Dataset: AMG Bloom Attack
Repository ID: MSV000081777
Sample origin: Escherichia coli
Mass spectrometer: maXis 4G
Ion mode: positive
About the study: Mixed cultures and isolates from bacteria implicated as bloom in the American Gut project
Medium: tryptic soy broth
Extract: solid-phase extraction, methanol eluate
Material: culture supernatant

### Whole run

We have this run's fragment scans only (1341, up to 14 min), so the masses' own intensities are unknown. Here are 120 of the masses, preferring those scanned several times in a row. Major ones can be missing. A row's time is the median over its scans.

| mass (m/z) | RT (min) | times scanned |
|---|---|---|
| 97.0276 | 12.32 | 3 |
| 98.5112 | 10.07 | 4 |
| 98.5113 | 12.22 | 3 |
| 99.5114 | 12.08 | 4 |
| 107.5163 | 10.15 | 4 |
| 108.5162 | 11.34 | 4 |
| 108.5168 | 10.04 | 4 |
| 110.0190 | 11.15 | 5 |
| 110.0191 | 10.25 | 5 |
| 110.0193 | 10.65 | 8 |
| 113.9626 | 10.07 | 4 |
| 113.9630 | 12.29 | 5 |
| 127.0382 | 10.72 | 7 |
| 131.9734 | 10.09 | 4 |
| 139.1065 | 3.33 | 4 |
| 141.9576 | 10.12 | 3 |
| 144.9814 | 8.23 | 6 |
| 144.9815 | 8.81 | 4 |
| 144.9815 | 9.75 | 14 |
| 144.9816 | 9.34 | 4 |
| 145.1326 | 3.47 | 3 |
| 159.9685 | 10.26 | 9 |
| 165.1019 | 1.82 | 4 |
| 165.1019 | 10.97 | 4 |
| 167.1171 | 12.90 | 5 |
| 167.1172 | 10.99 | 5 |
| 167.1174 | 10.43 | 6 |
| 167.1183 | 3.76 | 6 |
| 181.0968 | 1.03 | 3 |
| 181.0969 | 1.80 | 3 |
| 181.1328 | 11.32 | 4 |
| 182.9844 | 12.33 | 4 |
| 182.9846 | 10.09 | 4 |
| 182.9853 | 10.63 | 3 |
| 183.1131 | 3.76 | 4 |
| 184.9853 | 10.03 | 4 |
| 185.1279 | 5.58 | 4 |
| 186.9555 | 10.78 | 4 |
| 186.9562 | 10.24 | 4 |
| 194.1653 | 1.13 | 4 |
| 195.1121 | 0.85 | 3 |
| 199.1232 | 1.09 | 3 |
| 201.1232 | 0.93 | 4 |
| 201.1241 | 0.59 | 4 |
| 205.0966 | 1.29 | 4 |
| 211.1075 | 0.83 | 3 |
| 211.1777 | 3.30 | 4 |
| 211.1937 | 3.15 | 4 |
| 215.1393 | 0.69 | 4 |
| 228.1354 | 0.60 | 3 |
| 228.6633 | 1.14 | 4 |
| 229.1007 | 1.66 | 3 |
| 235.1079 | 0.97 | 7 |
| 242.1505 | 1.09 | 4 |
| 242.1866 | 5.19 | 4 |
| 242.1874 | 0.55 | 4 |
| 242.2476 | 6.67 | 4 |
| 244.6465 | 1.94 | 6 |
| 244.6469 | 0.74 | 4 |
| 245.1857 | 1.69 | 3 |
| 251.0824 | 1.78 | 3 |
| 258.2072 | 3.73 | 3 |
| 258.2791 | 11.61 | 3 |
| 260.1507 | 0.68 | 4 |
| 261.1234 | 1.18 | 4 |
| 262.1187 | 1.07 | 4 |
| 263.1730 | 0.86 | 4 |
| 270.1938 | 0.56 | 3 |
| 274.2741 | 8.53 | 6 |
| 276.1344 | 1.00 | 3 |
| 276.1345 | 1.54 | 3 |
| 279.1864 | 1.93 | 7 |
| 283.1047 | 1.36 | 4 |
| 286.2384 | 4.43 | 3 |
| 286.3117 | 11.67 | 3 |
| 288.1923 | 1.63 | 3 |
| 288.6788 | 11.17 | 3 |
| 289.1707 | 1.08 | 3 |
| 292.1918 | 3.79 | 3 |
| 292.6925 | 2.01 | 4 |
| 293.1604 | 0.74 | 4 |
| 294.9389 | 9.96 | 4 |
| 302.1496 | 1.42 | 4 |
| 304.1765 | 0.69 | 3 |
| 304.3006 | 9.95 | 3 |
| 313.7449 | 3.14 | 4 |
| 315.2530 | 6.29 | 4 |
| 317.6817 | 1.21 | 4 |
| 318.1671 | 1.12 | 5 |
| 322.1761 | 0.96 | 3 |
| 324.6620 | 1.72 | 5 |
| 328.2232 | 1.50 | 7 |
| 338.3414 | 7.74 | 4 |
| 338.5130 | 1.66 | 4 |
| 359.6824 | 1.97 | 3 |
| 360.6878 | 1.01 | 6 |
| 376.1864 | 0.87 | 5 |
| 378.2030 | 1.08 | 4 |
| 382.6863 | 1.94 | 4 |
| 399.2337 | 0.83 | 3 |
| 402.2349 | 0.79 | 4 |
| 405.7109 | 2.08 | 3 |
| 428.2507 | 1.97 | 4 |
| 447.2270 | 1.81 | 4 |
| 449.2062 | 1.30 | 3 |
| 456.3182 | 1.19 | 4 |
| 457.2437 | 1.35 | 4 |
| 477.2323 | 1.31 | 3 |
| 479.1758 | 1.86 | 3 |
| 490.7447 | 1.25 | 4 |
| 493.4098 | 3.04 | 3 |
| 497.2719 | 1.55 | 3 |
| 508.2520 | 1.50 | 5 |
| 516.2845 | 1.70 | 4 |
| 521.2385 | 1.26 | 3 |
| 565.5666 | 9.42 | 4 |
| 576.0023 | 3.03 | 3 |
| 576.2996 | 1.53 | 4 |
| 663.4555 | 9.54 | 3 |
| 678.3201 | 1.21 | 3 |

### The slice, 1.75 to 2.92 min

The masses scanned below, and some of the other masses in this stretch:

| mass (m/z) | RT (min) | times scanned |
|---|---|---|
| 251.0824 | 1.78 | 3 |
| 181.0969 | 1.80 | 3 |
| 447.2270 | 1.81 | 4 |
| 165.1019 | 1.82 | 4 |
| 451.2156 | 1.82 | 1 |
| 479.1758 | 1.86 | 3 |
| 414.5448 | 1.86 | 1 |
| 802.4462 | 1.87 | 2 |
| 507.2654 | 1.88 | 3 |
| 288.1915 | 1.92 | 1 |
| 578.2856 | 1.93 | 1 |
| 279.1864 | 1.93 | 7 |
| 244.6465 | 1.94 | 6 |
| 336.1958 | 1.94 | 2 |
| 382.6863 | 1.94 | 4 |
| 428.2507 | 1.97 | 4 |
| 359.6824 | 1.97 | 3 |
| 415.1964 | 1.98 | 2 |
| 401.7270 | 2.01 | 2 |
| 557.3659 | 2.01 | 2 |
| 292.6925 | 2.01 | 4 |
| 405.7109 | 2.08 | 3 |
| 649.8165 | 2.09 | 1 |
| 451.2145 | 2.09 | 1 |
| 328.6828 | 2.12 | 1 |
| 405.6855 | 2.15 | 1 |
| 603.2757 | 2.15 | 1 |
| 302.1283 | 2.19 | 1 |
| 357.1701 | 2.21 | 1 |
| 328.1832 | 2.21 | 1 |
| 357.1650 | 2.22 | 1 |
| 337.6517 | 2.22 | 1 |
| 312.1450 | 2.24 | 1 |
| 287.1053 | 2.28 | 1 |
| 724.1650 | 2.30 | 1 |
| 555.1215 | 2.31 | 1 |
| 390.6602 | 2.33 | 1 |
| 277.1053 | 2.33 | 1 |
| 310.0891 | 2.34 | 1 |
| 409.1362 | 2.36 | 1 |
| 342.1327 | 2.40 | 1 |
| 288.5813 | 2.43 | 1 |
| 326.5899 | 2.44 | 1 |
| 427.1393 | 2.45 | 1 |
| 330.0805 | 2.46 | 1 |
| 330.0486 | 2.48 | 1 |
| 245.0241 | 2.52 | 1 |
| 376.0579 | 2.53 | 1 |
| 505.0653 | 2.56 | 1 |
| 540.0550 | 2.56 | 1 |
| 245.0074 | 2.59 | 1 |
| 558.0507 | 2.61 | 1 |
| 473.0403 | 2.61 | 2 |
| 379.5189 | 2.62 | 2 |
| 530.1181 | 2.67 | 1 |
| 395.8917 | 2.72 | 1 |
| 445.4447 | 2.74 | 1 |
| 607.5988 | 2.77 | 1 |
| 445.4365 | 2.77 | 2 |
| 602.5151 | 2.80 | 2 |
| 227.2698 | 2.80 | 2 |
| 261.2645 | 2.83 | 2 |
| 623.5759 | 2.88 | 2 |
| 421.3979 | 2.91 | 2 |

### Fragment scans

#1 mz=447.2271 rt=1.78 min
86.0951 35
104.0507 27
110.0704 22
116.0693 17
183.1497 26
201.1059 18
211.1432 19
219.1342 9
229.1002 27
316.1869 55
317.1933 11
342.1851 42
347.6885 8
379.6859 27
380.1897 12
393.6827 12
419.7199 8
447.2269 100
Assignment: Likely formula C19H34N4O6S ([M+H]+, ion C19H35N4O6S+). Confidence 0.98.
Ranked candidates for C19H34N4O6S [M+H]+: CSCCC(N)C(=O)N1CCCC1C(=O)NC(CC(C)C)C(=O)NC(CO)C(=O)O (in silico): 8%; CCC(C)C(NC(=O)C1CCCN1C(=O)C(N)CCSC)C(=O)NC(CO)C(=O)O (in silico): 7%; something else: 85%

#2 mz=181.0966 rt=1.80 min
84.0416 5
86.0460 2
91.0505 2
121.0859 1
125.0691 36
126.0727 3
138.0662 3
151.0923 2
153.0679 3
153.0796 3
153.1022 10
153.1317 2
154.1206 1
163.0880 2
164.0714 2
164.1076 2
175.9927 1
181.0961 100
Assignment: The ion is C9H13N2O2+. Confidence 1.00.

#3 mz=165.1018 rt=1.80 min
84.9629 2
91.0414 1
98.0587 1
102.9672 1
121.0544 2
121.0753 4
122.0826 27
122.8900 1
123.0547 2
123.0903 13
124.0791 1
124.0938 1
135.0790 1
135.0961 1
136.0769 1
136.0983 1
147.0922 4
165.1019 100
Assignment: Likely formula C9H12N2O ([M+H]+, ion C9H13N2O+). Confidence 0.96. Class: Diazines.

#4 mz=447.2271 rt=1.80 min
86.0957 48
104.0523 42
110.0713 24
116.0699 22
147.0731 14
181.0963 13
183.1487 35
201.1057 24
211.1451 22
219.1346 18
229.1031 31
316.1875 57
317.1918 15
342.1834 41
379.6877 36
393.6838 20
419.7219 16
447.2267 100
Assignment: Likely formula C19H34N4O6S ([M+H]+, ion C19H35N4O6S+). Confidence 0.97.
Ranked candidates for C19H34N4O6S [M+H]+: CSCCC(N)C(=O)N1CCCC1C(=O)NC(CC(C)C)C(=O)NC(CO)C(=O)O (in silico): 8%; CCC(C)C(NC(=O)C1CCCN1C(=O)C(N)CCSC)C(=O)NC(CO)C(=O)O (in silico): 7%; something else: 85%

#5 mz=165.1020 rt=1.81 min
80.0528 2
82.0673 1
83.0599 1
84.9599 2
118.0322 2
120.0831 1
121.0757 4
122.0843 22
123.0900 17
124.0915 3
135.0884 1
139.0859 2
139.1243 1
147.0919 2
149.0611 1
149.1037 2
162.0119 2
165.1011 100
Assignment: Likely formula C9H12N2O ([M+H]+, ion C9H13N2O+). Confidence 0.96. Class: Diazines.

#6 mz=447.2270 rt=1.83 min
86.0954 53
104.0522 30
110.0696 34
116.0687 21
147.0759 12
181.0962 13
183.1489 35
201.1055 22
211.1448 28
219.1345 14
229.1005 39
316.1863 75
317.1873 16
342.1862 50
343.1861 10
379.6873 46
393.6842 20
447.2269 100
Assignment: Likely formula C19H34N4O6S ([M+H]+, ion C19H35N4O6S+). Confidence 0.98.
Ranked candidates for C19H34N4O6S [M+H]+: CSCCC(N)C(=O)N1CCCC1C(=O)NC(CC(C)C)C(=O)NC(CO)C(=O)O (in silico): 8%; CCC(C)C(NC(=O)C1CCCN1C(=O)C(N)CCSC)C(=O)NC(CO)C(=O)O (in silico): 7%; something else: 85%

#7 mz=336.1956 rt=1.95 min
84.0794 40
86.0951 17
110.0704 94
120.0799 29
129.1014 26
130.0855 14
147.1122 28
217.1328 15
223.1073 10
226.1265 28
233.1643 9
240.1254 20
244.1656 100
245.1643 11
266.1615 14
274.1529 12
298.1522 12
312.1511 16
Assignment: Likely formula C17H25N3O4 ([M+H]+, ion C17H26N3O4+). This scan alone may not settle the call. Confidence 0.80.
Ranked candidates for C17H25N3O4 [M+H]+: Leu-Phe-Gly, CC(C)CC(N)C(=O)NC(Cc1ccccc1)C(=O)NCC(=O)O: 27%; Ile-Phe-Gly, CCC(C)C(N)C(=O)NC(Cc1ccccc1)C(=O)NCC(=O)O: 5%; something else: 68%

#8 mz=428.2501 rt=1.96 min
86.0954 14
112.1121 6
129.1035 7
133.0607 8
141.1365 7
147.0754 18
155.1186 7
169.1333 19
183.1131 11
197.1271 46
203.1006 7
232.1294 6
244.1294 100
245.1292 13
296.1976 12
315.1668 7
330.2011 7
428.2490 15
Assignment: Likely formula C19H33N5O6 ([M+H]+, ion C19H34N5O6+). Confidence 0.80.

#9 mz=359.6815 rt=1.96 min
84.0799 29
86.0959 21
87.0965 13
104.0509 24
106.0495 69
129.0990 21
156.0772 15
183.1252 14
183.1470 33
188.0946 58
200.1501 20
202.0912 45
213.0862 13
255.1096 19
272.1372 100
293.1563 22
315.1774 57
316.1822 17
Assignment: Small ions: 106.0495 C3H8NO3+, 86.0959 C5H12N+, 84.0799 C5H10N+. Possible markers: 86.0959 (leucine or isoleucine immonium), 84.0799 (lysine or pipecolate immonium). Formula: undetermined. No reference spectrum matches.

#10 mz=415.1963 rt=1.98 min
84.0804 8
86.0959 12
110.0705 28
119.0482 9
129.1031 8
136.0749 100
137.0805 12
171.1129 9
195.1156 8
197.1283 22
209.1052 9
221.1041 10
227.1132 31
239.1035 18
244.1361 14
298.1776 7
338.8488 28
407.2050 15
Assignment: [M+Na]+ of C19H28N4O5; a weak lead is Leu-Phe-Asn, CC(C)CC(N)C(=O)NC(Cc1ccccc1)C(=O)NC(CC(N)=O)C(=O)O or something close to it. Confidence 0.50. Class: Polypeptides. This ion alone may not settle the call.

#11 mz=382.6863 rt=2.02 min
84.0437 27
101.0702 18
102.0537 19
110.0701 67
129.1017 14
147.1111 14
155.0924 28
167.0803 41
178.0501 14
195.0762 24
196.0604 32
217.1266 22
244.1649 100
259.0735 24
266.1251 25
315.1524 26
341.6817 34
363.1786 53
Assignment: Small ions: 147.1111 C6H15N2O2+, 102.0537 C4H8NO2+, 101.0702 C4H9N2O+. Formula: undetermined. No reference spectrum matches.

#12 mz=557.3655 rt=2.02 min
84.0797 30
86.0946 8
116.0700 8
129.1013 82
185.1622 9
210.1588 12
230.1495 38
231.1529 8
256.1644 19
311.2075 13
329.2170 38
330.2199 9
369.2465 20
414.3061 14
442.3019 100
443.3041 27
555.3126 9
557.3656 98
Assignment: [M+H]+ of C26H48N6O7; a weak lead is CCC(C)C(NC(=O)C(NC(=O)C(CCCCN)NC(=O)C(N)C(C)O)C(C)C)C(=O)N1CCCC1C(=O)O or something close to it. Confidence 0.52.
Ranked candidates for C26H48N6O7 [M+H]+: CCC(C)C(NC(=O)C(NC(=O)C(CCCCN)NC(=O)C(N)C(C)O)C(C)C)C(=O)N1CCCC1C(=O)O: 16%; something else: 84%

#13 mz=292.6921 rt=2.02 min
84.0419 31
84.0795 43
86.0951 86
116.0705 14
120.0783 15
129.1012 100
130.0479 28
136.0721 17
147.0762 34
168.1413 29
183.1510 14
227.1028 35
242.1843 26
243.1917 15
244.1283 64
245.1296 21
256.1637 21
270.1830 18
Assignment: Small ions: 86.0951 C5H12N+, 84.0795 C5H10N+. Possible markers: 86.0951 (leucine or isoleucine immonium), 84.0795 (lysine or pipecolate immonium). Formula: undetermined. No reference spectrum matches.

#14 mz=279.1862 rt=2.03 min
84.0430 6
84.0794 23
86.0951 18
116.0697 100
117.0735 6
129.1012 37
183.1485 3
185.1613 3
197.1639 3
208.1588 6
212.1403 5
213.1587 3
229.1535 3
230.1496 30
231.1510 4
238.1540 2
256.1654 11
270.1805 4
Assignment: Small ions: 116.0697 C5H10NO2+, 86.0951 C5H12N+, 84.0794 C5H10N+. Possible markers: 86.0951 (leucine or isoleucine immonium), 84.0794 (lysine or pipecolate immonium). Formula: undetermined. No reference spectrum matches.

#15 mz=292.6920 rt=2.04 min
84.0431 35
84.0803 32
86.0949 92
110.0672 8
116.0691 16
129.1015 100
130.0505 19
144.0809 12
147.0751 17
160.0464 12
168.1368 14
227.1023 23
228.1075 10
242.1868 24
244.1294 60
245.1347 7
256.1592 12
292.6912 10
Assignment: Small ions: 86.0949 C5H12N+, 84.0803 C5H10N+. Possible markers: 86.0949 (leucine or isoleucine immonium), 84.0803 (lysine or pipecolate immonium). Formula: undetermined. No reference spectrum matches.

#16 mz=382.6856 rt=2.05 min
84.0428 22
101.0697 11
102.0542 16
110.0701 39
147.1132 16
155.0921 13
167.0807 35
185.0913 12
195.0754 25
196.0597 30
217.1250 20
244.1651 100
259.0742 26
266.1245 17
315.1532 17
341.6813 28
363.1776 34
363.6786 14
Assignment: Small ions: 102.0542 C4H8NO2+, 101.0697 C4H9N2O+. Formula: undetermined. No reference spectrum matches.

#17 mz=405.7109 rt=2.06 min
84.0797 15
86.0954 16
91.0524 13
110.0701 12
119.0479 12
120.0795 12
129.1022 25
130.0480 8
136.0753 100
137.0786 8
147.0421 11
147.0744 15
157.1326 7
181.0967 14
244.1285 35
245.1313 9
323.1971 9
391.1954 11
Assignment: Small ions: 86.0954 C5H12N+, 84.0797 C5H10N+. Possible markers: 86.0954 (leucine or isoleucine immonium). Formula: undetermined. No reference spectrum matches.

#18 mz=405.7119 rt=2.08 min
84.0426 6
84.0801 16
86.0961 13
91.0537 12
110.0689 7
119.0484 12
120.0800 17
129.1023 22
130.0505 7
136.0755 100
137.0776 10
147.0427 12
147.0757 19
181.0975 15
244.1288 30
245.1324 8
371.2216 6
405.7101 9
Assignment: Small ions: 86.0961 C5H12N+, 84.0801 C5H10N+. Possible markers: 84.0801 (lysine or pipecolate immonium). Formula: undetermined. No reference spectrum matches.

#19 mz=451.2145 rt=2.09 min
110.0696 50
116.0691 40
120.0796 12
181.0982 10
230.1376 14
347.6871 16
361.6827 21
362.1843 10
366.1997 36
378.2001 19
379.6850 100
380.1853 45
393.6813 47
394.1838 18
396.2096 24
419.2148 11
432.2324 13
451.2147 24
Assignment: Ion formula probably C21H31N4O7+. The call may need more than this one scan. Confidence 0.59.
Ranked candidates for C21H30N4O7 [M+H]+: CC(C)CC(NC(=O)CNC(=O)C(CC(=O)O)NC(=O)C(N)Cc1ccccc1)C(=O)O (in silico): 8%; CCC(C)C(NC(=O)CNC(=O)C(CC(=O)O)NC(=O)C(N)Cc1ccccc1)C(=O)O (in silico): 3%; something else: 89%

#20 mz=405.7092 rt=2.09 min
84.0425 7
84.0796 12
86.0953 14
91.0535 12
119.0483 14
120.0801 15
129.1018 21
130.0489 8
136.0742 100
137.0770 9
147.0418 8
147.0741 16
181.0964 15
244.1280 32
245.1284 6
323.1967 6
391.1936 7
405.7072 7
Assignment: Small ions: 86.0953 C5H12N+, 84.0796 C5H10N+. Formula: undetermined. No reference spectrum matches.

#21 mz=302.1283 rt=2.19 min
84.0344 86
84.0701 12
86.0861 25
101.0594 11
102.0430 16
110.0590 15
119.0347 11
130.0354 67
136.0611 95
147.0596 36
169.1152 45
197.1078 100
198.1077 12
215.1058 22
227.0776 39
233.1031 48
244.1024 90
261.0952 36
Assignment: Formula: undetermined. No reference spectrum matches.

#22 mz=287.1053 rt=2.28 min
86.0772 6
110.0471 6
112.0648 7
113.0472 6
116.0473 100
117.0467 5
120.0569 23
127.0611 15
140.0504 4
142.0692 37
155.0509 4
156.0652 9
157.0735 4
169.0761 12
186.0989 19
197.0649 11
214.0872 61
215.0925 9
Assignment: Candidate ion formulas, none certain: C12H19N2O4S+ 0.11. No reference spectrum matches.

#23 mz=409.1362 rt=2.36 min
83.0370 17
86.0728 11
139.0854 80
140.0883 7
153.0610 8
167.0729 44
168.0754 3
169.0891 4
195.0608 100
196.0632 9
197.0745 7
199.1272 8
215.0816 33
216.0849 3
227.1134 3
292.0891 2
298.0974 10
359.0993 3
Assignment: Candidate ion formulas, none certain: C20H20F3N2O4+ 0.45. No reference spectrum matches.

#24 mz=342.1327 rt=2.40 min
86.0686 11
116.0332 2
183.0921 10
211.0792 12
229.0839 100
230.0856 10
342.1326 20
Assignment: Candidate ion formulas, none certain: C12H25NO8P+ 0.15. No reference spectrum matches.

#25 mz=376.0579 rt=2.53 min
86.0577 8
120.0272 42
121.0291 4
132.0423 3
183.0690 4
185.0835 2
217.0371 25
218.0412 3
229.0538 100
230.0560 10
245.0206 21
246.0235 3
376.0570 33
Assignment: Formula: undetermined. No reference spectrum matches.

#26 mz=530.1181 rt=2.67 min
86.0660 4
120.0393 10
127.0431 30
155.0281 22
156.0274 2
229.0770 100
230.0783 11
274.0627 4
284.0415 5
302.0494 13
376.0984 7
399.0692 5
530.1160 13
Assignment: Candidate ion formulas, none certain: C27H20N3O9+ 0.11. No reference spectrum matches.

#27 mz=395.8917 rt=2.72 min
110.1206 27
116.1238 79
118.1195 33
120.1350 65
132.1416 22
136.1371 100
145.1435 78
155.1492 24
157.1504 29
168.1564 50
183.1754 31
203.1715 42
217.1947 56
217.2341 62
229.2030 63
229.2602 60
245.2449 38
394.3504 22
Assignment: Small ions: 145.1435 C6H17N4+. Formula: undetermined. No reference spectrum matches.

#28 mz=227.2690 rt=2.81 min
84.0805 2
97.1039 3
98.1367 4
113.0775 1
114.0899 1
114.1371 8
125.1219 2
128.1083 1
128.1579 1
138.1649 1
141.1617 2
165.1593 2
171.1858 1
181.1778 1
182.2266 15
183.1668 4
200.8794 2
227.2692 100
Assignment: Possibly a dimer of the ion at 114.1371. Formula: undetermined. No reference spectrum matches.

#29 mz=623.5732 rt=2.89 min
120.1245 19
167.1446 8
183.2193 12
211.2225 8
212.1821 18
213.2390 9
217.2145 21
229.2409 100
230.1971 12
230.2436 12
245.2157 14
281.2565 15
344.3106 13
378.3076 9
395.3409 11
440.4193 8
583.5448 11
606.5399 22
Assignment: Small ions: 167.1446 C11H19O+. Formula: undetermined. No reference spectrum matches.

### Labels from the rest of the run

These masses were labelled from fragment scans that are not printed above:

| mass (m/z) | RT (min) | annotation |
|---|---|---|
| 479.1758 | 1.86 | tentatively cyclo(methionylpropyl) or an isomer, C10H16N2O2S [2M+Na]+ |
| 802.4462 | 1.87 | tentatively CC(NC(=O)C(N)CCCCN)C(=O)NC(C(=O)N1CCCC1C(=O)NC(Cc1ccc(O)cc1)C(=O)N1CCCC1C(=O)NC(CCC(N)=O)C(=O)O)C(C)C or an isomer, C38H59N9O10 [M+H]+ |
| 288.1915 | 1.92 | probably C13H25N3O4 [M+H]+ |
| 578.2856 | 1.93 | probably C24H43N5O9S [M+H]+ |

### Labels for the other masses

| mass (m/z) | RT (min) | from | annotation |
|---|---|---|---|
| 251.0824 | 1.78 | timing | probably [M+Na]+ of the molecule that gives 479.1758 (tentatively cyclo(methionylpropyl) or an isomer) |
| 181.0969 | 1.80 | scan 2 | C9H13N2O2+ |
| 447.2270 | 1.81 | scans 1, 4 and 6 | probably C19H34N4O6S [M+H]+ |
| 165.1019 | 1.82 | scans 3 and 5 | probably C9H12N2O [M+H]+ |
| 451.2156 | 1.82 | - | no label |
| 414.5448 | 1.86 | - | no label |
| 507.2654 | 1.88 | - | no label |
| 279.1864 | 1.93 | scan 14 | no label |
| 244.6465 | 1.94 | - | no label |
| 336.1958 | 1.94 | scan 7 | probably C17H25N3O4 [M+H]+ |
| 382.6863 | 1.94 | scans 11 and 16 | no label |
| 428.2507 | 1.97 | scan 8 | probably C19H33N5O6 [M+H]+ |
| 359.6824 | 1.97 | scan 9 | no label |
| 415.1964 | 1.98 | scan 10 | tentatively Leu-Phe-Asn or an isomer, C19H28N4O5 [M+Na]+ |
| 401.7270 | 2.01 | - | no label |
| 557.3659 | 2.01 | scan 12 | tentatively CCC(C)C(NC(=O)C(NC(=O)C(CCCCN)NC(=O)C(N)C(C)O)C(C)C)C(=O)N1CCCC1C(=O)O or an isomer, C26H48N6O7 [M+H]+ |
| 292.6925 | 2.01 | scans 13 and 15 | no label |
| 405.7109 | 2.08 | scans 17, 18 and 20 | no label |
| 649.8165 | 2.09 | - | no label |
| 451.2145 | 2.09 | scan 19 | tentatively C21H31N4O7+ |
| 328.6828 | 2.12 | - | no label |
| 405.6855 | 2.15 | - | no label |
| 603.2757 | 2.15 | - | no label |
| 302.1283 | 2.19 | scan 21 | no label |
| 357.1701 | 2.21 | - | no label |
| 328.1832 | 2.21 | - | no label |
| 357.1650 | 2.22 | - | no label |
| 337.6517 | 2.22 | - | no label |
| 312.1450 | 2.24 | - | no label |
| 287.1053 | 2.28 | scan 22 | no label |
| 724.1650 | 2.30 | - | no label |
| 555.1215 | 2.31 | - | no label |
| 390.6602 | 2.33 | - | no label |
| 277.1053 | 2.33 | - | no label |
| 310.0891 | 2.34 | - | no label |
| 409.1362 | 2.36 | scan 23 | no label |
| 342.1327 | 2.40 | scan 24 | no label |
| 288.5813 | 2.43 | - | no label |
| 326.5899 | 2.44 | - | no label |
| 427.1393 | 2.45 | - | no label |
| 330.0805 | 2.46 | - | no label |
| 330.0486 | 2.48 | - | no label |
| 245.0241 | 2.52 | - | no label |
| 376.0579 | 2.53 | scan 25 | no label |
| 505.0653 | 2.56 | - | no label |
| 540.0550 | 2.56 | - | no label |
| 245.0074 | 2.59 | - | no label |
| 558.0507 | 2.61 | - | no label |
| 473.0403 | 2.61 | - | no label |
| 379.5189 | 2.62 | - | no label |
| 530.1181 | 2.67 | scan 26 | no label |
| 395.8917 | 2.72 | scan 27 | no label |
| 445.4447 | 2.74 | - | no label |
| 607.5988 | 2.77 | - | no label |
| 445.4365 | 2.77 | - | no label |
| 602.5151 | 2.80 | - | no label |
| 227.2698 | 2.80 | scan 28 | no label |
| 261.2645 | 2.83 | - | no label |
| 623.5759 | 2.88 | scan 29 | no label |
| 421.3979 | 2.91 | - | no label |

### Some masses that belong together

- At 1.86 min, 2 masses probably come from one molecule, tentatively cyclo(methionylpropyl) or an isomer (C10H16N2O2S): 479.1758 [2M+Na]+ and 251.0824 [M+Na]+.